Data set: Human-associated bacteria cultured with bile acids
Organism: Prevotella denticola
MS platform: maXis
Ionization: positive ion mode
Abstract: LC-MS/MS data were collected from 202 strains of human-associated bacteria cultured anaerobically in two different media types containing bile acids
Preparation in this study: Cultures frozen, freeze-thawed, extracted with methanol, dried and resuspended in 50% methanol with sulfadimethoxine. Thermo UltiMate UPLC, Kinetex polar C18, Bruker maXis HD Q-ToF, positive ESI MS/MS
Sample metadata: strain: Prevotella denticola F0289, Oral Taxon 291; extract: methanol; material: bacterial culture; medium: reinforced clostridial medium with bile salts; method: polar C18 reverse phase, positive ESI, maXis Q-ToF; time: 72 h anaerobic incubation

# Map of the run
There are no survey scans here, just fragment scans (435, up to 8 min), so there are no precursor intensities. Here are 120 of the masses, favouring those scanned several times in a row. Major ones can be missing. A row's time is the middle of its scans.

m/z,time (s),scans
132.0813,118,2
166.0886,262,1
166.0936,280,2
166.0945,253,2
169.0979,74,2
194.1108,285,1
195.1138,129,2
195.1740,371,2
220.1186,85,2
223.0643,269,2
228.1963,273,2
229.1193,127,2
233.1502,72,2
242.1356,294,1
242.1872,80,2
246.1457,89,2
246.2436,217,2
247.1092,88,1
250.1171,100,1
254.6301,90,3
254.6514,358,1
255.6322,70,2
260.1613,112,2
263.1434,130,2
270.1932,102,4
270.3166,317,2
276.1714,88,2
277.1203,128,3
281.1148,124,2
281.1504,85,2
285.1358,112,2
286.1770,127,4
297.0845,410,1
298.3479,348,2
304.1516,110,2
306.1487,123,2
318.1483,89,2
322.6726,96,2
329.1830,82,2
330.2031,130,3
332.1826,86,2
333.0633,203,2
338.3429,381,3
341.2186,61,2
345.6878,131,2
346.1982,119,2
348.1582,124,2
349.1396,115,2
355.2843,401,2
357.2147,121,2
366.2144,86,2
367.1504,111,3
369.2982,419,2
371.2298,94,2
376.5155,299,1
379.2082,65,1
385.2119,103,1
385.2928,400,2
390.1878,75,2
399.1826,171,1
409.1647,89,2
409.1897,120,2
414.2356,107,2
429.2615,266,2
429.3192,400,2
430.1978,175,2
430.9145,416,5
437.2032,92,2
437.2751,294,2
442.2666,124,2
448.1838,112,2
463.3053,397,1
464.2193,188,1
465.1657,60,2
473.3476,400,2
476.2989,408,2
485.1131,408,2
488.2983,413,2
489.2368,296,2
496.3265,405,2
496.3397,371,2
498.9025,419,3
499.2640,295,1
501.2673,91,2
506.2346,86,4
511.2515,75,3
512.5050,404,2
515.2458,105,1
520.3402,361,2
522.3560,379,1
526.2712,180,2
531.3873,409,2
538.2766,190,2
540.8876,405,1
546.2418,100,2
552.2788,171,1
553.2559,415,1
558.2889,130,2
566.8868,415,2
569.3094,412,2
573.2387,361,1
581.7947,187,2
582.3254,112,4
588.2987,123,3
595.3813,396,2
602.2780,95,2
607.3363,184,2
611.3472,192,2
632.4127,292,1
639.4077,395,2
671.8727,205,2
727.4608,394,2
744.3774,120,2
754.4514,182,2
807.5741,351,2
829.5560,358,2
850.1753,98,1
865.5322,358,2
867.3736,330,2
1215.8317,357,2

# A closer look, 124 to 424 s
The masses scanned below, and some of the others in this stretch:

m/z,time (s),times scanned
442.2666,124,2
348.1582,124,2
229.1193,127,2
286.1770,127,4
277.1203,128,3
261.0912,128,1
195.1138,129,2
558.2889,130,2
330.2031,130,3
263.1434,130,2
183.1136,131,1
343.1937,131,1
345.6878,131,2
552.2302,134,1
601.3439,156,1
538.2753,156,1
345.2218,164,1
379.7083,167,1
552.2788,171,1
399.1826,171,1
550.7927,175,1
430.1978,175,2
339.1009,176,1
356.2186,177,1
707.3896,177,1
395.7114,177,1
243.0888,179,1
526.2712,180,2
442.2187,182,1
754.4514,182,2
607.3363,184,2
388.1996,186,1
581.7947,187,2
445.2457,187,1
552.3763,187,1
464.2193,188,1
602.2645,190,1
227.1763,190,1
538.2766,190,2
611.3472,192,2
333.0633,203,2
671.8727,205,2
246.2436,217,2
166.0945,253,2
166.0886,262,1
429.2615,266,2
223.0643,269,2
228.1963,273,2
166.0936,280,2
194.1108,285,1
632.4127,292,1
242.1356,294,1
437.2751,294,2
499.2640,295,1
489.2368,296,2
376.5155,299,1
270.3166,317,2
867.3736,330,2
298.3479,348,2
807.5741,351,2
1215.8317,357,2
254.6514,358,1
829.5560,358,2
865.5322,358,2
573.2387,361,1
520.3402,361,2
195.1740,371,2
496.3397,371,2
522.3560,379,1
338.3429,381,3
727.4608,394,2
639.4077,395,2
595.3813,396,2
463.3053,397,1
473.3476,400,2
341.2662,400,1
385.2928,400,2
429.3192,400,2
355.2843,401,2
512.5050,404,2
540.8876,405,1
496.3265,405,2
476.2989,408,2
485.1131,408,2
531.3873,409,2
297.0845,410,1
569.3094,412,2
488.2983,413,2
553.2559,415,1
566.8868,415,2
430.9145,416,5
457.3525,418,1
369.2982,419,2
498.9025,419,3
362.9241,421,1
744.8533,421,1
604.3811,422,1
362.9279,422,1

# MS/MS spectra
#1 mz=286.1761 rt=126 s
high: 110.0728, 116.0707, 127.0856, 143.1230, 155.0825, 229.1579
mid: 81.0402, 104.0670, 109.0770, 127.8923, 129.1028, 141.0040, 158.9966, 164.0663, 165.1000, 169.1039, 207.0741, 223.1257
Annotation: Composition C13H24N3O4+; not identified further. This scan alone may not settle the call.

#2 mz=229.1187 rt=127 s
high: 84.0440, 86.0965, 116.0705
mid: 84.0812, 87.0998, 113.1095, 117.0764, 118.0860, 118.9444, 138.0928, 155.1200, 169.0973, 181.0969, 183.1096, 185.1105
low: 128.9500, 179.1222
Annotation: Likely formula C10H16N2O4 ([M+H]+, ion C10H17N2O4+). Likely class: Carboxylic acids and derivatives.
Peaks:
- 84.0440 C4H6NO+
- 84.0812 C5H10N+
- 86.0965 C5H12N+
- 116.0705 C5H10NO2+
- 118.0860 C5H12NO2+
- 169.0973 C8H13N2O2+ (loss of C2H4O2)
- 181.0969 C9H13N2O2+ (loss of CH4O2)

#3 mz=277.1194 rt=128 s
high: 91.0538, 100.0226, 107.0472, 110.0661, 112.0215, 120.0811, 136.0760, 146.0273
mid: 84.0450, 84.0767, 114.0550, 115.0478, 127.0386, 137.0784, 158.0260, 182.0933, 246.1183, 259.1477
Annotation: Ion formula probably C14H17N2O4+. This scan alone may not settle the call.

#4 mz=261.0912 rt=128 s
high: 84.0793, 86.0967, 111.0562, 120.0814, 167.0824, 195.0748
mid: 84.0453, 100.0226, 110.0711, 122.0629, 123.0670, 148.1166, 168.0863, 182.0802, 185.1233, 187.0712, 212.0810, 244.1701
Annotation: [M+H]+ of C10H16N2O4S; a weak lead is PyroGlu-Met, CSCCC(NC(=O)C1CCC(=O)N1)C(=O)O or something close to it. This scan alone may not settle the call.
Candidates for C10H16N2O4S [M+H]+, with the chance of each:
- PyroGlu-Met, CSCCC(NC(=O)C1CCC(=O)N1)C(=O)O: 11%
- something else: 89%
Peaks:
- 84.0453 C4H6NO+
- 86.0967 C5H12N+
- 111.0562 C5H7N2O+
- 120.0814 C8H10N+
- 122.0629 C4H12NOS+
- 123.0670 C7H9NO+•
- 167.0824 C8H11N2O2+ (loss of C2H6O2S)
- 182.0802 C9H12NO3+ (loss of CH5NOS)
- 187.0712 C7H11N2O4+ (loss of C3H6S)

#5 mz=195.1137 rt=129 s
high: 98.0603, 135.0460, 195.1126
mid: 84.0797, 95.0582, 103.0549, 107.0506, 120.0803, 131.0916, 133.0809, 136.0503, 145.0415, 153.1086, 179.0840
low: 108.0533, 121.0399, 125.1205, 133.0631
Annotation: Composition C10H15N2O2+; not identified further. This scan alone may not settle the call.
Peaks:
- 98.0603 C5H8NO+ (loss of C5H7NO)
- 103.0549 C8H7+ (loss of C2H8N2O2)
- 120.0803 C8H10N+ (loss of C2H5NO2)
- 121.0399 C6H5N2O+ (loss of C4H10O)
- 195.1126 precursor

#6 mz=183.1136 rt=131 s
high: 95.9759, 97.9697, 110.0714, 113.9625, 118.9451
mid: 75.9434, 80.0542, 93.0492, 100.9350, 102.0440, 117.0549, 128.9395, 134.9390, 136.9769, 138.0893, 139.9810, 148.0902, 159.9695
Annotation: Ion formula probably C9H15N2O2+. This scan alone may not settle the call. Some main peaks are unassigned, so the spectrum may be mixed.

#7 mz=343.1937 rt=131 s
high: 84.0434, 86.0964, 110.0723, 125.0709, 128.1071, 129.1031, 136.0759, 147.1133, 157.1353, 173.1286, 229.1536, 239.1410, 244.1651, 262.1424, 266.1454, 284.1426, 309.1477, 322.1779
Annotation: Fragments with one fitting formula: 136.0759 C8H10NO+, 129.1031 C6H13N2O+, 86.0964 C5H12N+. Formula: undetermined. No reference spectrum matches.

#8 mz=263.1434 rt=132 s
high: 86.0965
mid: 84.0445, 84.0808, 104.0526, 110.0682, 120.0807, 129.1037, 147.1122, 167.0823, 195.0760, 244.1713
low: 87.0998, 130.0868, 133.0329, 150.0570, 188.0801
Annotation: Likely formula C11H22N2O3S ([M+H]+, ion C11H23N2O3S+). Likely class: Carboxylic acids and derivatives.
Candidates for C11H22N2O3S [M+H]+, with the chance of each:
- Leu-met, CSCCC(NC(=O)C(N)CC(C)C)C(=O)O: 17%
- H-Ile-Met-OH, CCC(C)C(N)C(=O)NC(CCSC)C(=O)O: 6%
- something else: 77%
Peaks:
- 84.0445 C4H6NO+
- 84.0808 C5H10N+
- 86.0965 C5H12N+
- 104.0526 C4H10NS+
- 120.0807 C8H10N+
- 130.0868 C6H12NO2+
- 147.1122 C6H15N2O2+
- 167.0823 C8H11N2O2+

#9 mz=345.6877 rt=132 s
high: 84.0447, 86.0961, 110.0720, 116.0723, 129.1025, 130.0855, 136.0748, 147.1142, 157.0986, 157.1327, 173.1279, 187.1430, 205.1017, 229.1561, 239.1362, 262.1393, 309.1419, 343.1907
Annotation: Fragments with one fitting formula: 129.1025 C6H13N2O+, 86.0961 C5H12N+, 84.0447 C4H6NO+. Formula: undetermined. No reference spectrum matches.

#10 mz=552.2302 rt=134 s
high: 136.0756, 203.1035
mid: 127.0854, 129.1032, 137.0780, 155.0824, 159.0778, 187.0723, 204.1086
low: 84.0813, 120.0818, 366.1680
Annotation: [M+H]+ of C24H33N5O10; a weak lead is CC(NC(=O)C(N)CC(=O)O)C(=O)NC(Cc1ccc(O)cc1)C(=O)N1CCCC1C(=O)NC(CO)C(=O)O or something close to it. Likely class: Polypeptides.
Candidates for C24H33N5O10 [M+H]+, with the chance of each:
- CC(NC(=O)C(N)CC(=O)O)C(=O)NC(Cc1ccc(O)cc1)C(=O)N1CCCC1C(=O)NC(CO)C(=O)O: 7%
- NCC(=O)NC(CCC(=O)O)C(=O)NC(Cc1ccc(O)cc1)C(=O)N1CCCC1C(=O)NC(CO)C(=O)O (in silico): 3%
- something else: 90%
Peaks:
- 84.0813 C5H10N+
- 129.1032 C6H13N2O+
- 136.0756 C8H10NO+
- 155.0824 C7H11N2O2+
- 187.0723 C7H11N2O4+
- 203.1035 C8H15N2O4+

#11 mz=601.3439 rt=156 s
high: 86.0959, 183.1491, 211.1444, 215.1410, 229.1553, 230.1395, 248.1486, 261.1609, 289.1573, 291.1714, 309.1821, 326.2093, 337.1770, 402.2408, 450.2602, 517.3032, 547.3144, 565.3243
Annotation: Likely formula C28H48N4O10 ([M+H]+, ion C28H49N4O10+).
Peaks:
- 86.0959 C5H12N+
- 183.1491 C10H19N2O+
- 211.1444 C11H19N2O2+
- 215.1410 C13H17N3+•
- 229.1553 C11H21N2O3+
- 230.1395 C11H20NO4+
- 248.1486 C11H22NO5+
- 261.1609 C15H21N2O2+
- 291.1714 C16H23N2O3+
- 309.1821 C16H25N2O4+
- 337.1770 C17H25N2O5+
- 402.2408 C24H34O5+•
- 450.2602 C23H36N3O6+
- 547.3144 C28H43N4O7+ (loss of 3 H2O)
- 565.3243 C28H45N4O8+ (loss of 2 H2O)

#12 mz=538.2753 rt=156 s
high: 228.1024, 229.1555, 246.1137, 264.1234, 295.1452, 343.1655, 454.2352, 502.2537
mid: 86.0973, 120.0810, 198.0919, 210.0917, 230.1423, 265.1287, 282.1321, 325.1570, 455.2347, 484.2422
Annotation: Ion formula probably C26H40N3O9+.
Candidates for C26H39N3O9 [M+H]+, with the chance of each:
- CC(C)CC(NC(=O)C1CCCN1C(=O)C(Cc1ccccc1)NCC(=O)C(O)C(O)C(O)CO)C(=O)O (in silico): 6%
- CCC(C)C(NC(=O)C1CCCN1C(=O)C(Cc1ccccc1)NCC(=O)C(O)C(O)C(O)CO)C(=O)O (in silico): 6%
- something else: 88%
Peaks:
- 86.0973 C5H12N+
- 120.0810 C8H10N+
- 198.0919 C13H12NO+
- 210.0917 C14H12NO+
- 228.1024 C14H14NO2+
- 229.1555 C11H21N2O3+
- 230.1423 C14H18N2O+•
- 246.1137 C14H16NO3+
- 264.1234 C14H18NO4+
- 282.1321 C14H20NO5+
- 295.1452 C18H19N2O2+
- 343.1655 C19H23N2O4+
- 454.2352 C25H32N3O5+
- 484.2422 C26H34N3O6+ (loss of 3 H2O)
- 502.2537 C26H36N3O7+ (loss of 2 H2O)

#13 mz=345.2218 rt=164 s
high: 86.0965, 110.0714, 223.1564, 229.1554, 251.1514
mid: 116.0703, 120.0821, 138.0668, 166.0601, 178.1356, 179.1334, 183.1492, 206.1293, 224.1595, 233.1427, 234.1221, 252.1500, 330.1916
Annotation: Likely magnesium adduct ion: MgC13H34N2O5Na+.

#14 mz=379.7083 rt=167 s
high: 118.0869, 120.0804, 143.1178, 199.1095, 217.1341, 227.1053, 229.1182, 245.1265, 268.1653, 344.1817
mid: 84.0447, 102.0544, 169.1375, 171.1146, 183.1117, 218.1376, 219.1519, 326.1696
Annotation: Fragments with one fitting formula: 120.0804 C8H10N+, 118.0869 C5H12NO2+, 102.0544 C4H8NO2+, 84.0447 C4H6NO+. Formula: undetermined. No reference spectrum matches.

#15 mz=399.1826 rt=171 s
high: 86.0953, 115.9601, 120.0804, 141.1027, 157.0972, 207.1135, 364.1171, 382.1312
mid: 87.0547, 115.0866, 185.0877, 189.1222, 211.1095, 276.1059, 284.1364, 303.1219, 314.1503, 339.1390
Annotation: Fragments with one fitting formula: 141.1027 C7H13N2O+, 120.0804 C8H10N+, 115.0866 C5H11N2O+, 87.0547 C3H7N2O+. Formula: undetermined. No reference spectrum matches.

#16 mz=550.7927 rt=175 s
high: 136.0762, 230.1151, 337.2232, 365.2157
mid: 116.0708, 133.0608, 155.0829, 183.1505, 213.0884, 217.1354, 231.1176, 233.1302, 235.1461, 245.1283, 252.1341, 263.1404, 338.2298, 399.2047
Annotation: Fragments with one fitting formula: 136.0762 C8H10NO+, 116.0708 C5H10NO2+. Formula: undetermined. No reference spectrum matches.

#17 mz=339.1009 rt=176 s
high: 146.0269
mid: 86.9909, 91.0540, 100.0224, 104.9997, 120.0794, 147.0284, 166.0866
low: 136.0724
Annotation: Ion formula probably C15H19N2O5S+.
Peaks:
- 91.0540 C7H7+
- 100.0224 C4H6NS+
- 104.9997 C3H5O2S+
- 146.0269 C5H8NO2S+
- 166.0866 C9H12NO2+

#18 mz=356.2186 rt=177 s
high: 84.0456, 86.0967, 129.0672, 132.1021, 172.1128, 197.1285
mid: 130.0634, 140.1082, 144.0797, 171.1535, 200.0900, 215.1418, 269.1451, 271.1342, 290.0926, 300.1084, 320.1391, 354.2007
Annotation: Ion formula probably C17H30N3O5+.
Peaks:
- 86.0967 C5H12N+
- 132.1021 C6H14NO2+
- 172.1128 C12H14N+
- 197.1285 C10H17N2O2+
- 215.1418 C15H19O+

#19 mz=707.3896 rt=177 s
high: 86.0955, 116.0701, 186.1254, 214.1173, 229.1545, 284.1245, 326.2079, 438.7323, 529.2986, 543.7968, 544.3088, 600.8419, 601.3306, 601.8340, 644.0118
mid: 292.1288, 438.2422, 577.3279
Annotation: Fragments with one fitting formula: 116.0701 C5H10NO2+, 86.0955 C5H12N+. Formula: undetermined. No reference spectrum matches.

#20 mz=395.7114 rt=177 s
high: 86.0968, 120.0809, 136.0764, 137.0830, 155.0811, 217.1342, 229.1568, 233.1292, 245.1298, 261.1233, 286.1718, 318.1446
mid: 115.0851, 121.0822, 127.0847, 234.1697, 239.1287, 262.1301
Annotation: Fragments with one fitting formula: 136.0764 C8H10NO+, 120.0809 C8H10N+, 86.0968 C5H12N+. Formula: undetermined. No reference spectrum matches.

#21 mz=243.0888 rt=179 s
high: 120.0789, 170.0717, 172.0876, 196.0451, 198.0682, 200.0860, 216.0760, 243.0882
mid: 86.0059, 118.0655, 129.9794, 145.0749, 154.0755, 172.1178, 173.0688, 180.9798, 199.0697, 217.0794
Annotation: Tentatively lumichrome, Cc1cc2nc3[nH]c(=O)[nH]c(=O)c3nc2cc1C (C12H10N4O2, [M+H]+).

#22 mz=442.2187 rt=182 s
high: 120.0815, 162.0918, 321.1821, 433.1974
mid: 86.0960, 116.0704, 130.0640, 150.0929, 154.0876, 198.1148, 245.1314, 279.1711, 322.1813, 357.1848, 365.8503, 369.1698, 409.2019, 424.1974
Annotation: Fragments with one fitting formula: 120.0815 C8H10N+, 116.0704 C5H10NO2+, 86.0960 C5H12N+. Formula: undetermined. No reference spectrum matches.

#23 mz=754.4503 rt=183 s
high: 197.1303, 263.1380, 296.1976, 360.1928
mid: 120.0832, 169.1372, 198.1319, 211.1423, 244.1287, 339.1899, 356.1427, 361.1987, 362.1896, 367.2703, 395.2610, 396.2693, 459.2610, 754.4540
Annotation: Likely formula C39H59N7O8 ([M+H]+, ion C39H60N7O8+). Likely class: Polypeptides.
Candidates for C39H59N7O8 [M+H]+, with the chance of each:
- CC(C)C(N)C(=O)N1CCCC1C(=O)NC(C(=O)NC(C(=O)N1CCCC1C(=O)N1CCCC1C(=O)NC(Cc1ccccc1)C(=O)O)C(C)C)C(C)C (in silico): 19%
- CC(C)C(NC(=O)C1CCCN1)C(=O)NC(C(=O)NC(C(=O)N1CCCC1C(=O)N1CCCC1C(=O)NC(Cc1ccccc1)C(=O)O)C(C)C)C(C)C (in silico): 3%
- something else: 78%
Peaks:
- 244.1287 C10H18N3O4+
- 263.1380 C14H19N2O3+
- 296.1976 C15H26N3O3+
- 356.1427 C27H18N+
- 362.1896 C27H24N+
- 395.2610 C15H35N6O6+
- 459.2610 C24H35N4O5+
- 754.4540 precursor

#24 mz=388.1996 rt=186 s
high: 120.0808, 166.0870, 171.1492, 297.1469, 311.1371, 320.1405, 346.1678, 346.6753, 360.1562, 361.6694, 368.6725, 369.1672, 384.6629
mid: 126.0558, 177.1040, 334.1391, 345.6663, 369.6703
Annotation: Fragments with one fitting formula: 166.0870 C9H12NO2+, 126.0558 C6H8NO2+, 120.0808 C8H10N+. Formula: undetermined. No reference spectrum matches.

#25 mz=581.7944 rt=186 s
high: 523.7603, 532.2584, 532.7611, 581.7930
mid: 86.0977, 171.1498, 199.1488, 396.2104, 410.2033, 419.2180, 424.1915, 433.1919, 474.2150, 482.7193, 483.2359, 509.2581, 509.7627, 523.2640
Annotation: Fragments with one fitting formula: 171.1498 C9H19N2O+. Formula: undetermined. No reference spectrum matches.

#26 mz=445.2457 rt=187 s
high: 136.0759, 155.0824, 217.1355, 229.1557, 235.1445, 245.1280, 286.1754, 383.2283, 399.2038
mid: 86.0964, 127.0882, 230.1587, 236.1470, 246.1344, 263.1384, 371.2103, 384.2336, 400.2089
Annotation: Neutral losses: C2H6O to 399.2038. Fragments with one fitting formula: 136.0759 C8H10NO+, 86.0964 C5H12N+. Formula: undetermined. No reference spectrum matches.

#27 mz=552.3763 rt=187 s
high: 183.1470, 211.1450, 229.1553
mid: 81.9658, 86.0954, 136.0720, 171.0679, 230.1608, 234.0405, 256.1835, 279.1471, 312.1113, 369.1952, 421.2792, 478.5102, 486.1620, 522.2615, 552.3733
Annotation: Likely formula C28H49N5O6 ([M+H]+, ion C28H50N5O6+). Likely class: Carboxylic acids and derivatives.
Candidates for C28H49N5O6 [M+H]+, with the chance of each:
- CCC(C)C(N)C(=O)N1CCCC1C(=O)NC(C(=O)N1CCCC1C(=O)NC(C(=O)O)C(C)CC)C(C)CC (in silico): 20%
- something else: 80%
Peaks:
- 136.0720 C3H10N3O3+
- 211.1450 C11H19N2O2+
- 229.1553 C11H21N2O3+
- 421.2792 C22H37N4O4+
- 552.3733 precursor

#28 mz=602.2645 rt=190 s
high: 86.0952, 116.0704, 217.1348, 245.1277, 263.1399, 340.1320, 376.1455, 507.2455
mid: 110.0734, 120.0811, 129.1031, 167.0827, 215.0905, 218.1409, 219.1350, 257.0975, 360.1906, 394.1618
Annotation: Likely formula C29H39N5O7S ([M+H]+, ion C29H40N5O7S+). This scan alone may not settle the call.
Candidates for C29H39N5O7S [M+H]+, with the chance of each:
- CSCCC(NC(=O)C1CCC(=O)N1)C(=O)N1CCCC1C(=O)NC(Cc1ccccc1)C(=O)N1CCCC1C(=O)O (in silico): 20%
- something else: 80%
Peaks:
- 116.0704 C5H10NO2+
- 120.0811 C8H10N+
- 129.1031 C6H13N2O+
- 215.0905 C10H15O5+
- 217.1348 C13H17N2O+
- 219.1350 C9H19N2O4+
- 245.1277 C14H17N2O2+
- 263.1399 C14H19N2O3+
- 340.1320 C15H22N3O4S+
- 507.2455 C27H33N5O5+•

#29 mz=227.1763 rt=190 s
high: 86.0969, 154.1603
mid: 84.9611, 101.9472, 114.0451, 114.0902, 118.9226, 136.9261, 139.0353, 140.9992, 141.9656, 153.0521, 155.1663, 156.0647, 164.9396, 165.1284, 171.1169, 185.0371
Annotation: Composition C12H23N2O2+; not identified further. This scan alone may not settle the call.

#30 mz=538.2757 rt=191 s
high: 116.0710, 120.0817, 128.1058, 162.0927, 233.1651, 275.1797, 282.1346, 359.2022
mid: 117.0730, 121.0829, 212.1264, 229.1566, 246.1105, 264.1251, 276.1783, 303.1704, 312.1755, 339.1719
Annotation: Likely formula C26H39N3O9 ([M+H]+, ion C26H40N3O9+). Likely class: Carboxylic acids and derivatives.
Candidates for C26H39N3O9 [M+H]+, with the chance of each:
- CC(C)CC(NC(=O)C(Cc1ccccc1)NCC(=O)C(O)C(O)C(O)CO)C(=O)N1CCCC1C(=O)O (in silico): 12%
- CC(C)CC(NC(=O)C(Cc1ccccc1)NC1OC(CO)C(O)C(O)C1O)C(=O)N1CCCC1C(=O)O (in silico): 3%
- something else: 85%
Peaks:
- 116.0710 C5H10NO2+
- 120.0817 C8H10N+
- 233.1651 C14H21N2O+
- 264.1251 C17H16N2O+•
- 275.1797 C21H23+
- 282.1346 C14H20NO5+
- 303.1704 C17H23N2O3+

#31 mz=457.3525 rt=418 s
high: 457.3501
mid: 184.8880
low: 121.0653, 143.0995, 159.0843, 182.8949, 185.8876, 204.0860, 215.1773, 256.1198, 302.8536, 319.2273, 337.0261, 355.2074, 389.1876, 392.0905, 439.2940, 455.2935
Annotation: Fragments with one fitting formula: 121.0653 C8H9O+. Formula: undetermined. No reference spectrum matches.

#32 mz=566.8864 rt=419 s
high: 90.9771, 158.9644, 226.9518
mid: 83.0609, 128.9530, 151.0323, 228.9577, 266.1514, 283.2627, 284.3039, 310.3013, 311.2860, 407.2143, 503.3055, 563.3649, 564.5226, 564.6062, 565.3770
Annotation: Reads as salt cluster ion. This scan alone may not settle the call.

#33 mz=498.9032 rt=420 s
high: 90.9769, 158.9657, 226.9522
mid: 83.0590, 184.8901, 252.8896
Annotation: Reads as salt cluster ion.

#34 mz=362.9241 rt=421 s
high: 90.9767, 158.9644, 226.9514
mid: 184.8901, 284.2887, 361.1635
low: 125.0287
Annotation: Reads as salt cluster ion.

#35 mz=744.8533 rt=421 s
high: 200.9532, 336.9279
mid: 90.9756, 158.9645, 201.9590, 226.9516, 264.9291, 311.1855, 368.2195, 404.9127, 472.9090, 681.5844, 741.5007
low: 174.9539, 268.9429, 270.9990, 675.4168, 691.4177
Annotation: Likely salt cluster ion: C8H13O22PNa11+.

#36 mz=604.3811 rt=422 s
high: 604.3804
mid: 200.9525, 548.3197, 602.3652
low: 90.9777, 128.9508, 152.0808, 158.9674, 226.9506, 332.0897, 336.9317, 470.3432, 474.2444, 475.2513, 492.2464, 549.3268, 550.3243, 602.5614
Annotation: Neutral losses: C4H8 to 548.3197. Formula candidates: C32H55NNaO8+ 0.10. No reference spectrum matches.

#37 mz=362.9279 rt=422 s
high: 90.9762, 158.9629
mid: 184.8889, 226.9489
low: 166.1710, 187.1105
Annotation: Reads as salt cluster ion.

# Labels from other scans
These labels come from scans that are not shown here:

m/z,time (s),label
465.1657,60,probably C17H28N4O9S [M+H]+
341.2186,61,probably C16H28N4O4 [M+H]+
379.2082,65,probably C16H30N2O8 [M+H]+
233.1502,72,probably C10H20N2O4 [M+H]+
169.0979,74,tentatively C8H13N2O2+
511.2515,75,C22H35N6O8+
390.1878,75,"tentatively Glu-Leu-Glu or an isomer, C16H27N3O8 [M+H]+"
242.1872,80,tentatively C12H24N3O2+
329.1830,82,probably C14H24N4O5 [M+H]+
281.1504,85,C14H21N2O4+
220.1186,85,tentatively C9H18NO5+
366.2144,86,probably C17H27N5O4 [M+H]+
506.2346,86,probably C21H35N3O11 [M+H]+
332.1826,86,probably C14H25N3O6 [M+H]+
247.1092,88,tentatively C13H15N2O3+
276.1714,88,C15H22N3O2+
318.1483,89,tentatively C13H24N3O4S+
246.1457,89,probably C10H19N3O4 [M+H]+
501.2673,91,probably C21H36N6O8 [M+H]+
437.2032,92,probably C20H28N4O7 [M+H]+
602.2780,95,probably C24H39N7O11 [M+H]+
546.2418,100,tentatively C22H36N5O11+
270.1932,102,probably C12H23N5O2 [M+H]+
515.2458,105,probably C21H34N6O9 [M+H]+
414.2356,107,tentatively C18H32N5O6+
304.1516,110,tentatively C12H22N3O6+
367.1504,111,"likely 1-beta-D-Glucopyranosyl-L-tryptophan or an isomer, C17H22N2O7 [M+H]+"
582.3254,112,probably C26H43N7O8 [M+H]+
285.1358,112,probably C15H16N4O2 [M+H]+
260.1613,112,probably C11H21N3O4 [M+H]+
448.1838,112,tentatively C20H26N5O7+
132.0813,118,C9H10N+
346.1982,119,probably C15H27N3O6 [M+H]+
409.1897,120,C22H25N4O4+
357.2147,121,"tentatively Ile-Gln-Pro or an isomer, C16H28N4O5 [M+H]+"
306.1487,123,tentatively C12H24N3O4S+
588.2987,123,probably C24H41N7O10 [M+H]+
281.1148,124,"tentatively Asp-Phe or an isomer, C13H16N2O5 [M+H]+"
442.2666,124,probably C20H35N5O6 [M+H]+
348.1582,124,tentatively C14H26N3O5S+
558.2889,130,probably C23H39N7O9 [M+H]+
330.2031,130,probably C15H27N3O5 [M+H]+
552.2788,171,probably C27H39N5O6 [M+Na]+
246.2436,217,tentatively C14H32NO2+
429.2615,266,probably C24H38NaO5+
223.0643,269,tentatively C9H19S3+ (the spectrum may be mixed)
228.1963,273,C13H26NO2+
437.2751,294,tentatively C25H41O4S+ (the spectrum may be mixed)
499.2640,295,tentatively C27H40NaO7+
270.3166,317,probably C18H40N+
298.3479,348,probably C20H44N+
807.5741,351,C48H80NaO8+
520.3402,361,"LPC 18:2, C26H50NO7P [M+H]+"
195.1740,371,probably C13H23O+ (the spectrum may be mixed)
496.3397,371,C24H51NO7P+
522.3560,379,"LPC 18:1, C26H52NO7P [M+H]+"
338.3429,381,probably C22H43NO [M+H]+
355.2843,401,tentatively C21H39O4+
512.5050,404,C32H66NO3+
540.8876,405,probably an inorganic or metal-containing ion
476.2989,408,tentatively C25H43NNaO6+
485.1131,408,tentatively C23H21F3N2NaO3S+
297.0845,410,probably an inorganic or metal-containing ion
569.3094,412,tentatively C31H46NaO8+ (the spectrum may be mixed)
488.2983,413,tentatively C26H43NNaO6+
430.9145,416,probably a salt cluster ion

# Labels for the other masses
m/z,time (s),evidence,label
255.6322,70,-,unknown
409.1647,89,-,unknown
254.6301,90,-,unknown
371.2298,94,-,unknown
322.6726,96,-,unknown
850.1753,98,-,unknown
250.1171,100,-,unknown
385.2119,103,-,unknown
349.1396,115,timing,probably [M+H-H2O]+ of the molecule that gives 367.1504 (likely 1-beta-D-Glucopyranosyl-L-tryptophan or an isomer)
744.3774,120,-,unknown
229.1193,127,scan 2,probably C10H16N2O4 [M+H]+
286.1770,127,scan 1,probably C13H24N3O4+
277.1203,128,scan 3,tentatively C14H17N2O4+
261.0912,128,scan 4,"tentatively PyroGlu-Met or an isomer, C10H16N2O4S [M+H]+"
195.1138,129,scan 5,probably C10H15N2O2+
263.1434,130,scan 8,probably C11H22N2O3S [M+H]+
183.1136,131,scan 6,tentatively C9H15N2O2+ (the spectrum may be mixed)
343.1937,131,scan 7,unknown
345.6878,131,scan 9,unknown
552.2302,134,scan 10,"tentatively CC(NC(=O)C(N)CC(=O)O)C(=O)NC(Cc1ccc(O)cc1)C(=O)N1CCCC1C(=O)NC(CO)C(=O)O or an isomer, C24H33N5O10 [M+H]+"
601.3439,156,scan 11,probably C28H48N4O10 [M+H]+
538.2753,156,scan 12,tentatively C26H40N3O9+
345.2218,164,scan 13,probably a magnesium adduct ion
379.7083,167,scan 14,unknown
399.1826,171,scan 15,unknown
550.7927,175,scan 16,unknown
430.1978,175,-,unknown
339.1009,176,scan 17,tentatively C15H19N2O5S+
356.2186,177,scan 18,tentatively C17H30N3O5+
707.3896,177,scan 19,unknown
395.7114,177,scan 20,unknown
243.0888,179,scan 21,"tentatively lumichrome, C12H10N4O2 [M+H]+"
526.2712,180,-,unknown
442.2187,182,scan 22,unknown
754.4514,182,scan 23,probably C39H59N7O8 [M+H]+
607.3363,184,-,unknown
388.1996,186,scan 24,unknown
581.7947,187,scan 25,unknown
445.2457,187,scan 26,unknown
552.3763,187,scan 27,probably C28H49N5O6 [M+H]+
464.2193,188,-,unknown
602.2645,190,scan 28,probably C29H39N5O7S [M+H]+
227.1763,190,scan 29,probably C12H23N2O2+
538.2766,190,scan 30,probably C26H39N3O9 [M+H]+
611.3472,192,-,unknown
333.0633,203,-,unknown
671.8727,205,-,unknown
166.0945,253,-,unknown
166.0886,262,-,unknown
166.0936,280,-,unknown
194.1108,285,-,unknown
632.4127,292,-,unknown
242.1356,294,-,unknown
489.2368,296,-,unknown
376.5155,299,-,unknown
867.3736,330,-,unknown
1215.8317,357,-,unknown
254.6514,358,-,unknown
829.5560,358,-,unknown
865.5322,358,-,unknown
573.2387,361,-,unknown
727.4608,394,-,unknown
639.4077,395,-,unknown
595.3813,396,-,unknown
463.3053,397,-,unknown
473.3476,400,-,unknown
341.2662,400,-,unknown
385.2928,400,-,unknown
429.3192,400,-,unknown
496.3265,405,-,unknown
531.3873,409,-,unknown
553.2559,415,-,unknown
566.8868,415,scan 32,probably a salt cluster ion
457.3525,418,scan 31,unknown
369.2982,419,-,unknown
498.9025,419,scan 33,probably a salt cluster ion
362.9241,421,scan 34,probably a salt cluster ion
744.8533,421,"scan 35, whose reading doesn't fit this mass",unknown
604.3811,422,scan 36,unknown
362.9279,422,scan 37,probably a salt cluster ion

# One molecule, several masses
- At 111 s, 2 masses probably come from one molecule, likely 1-beta-D-Glucopyranosyl-L-tryptophan or an isomer (C17H22N2O7): 367.1504 [M+H]+ and 349.1396 [M+H-H2O]+.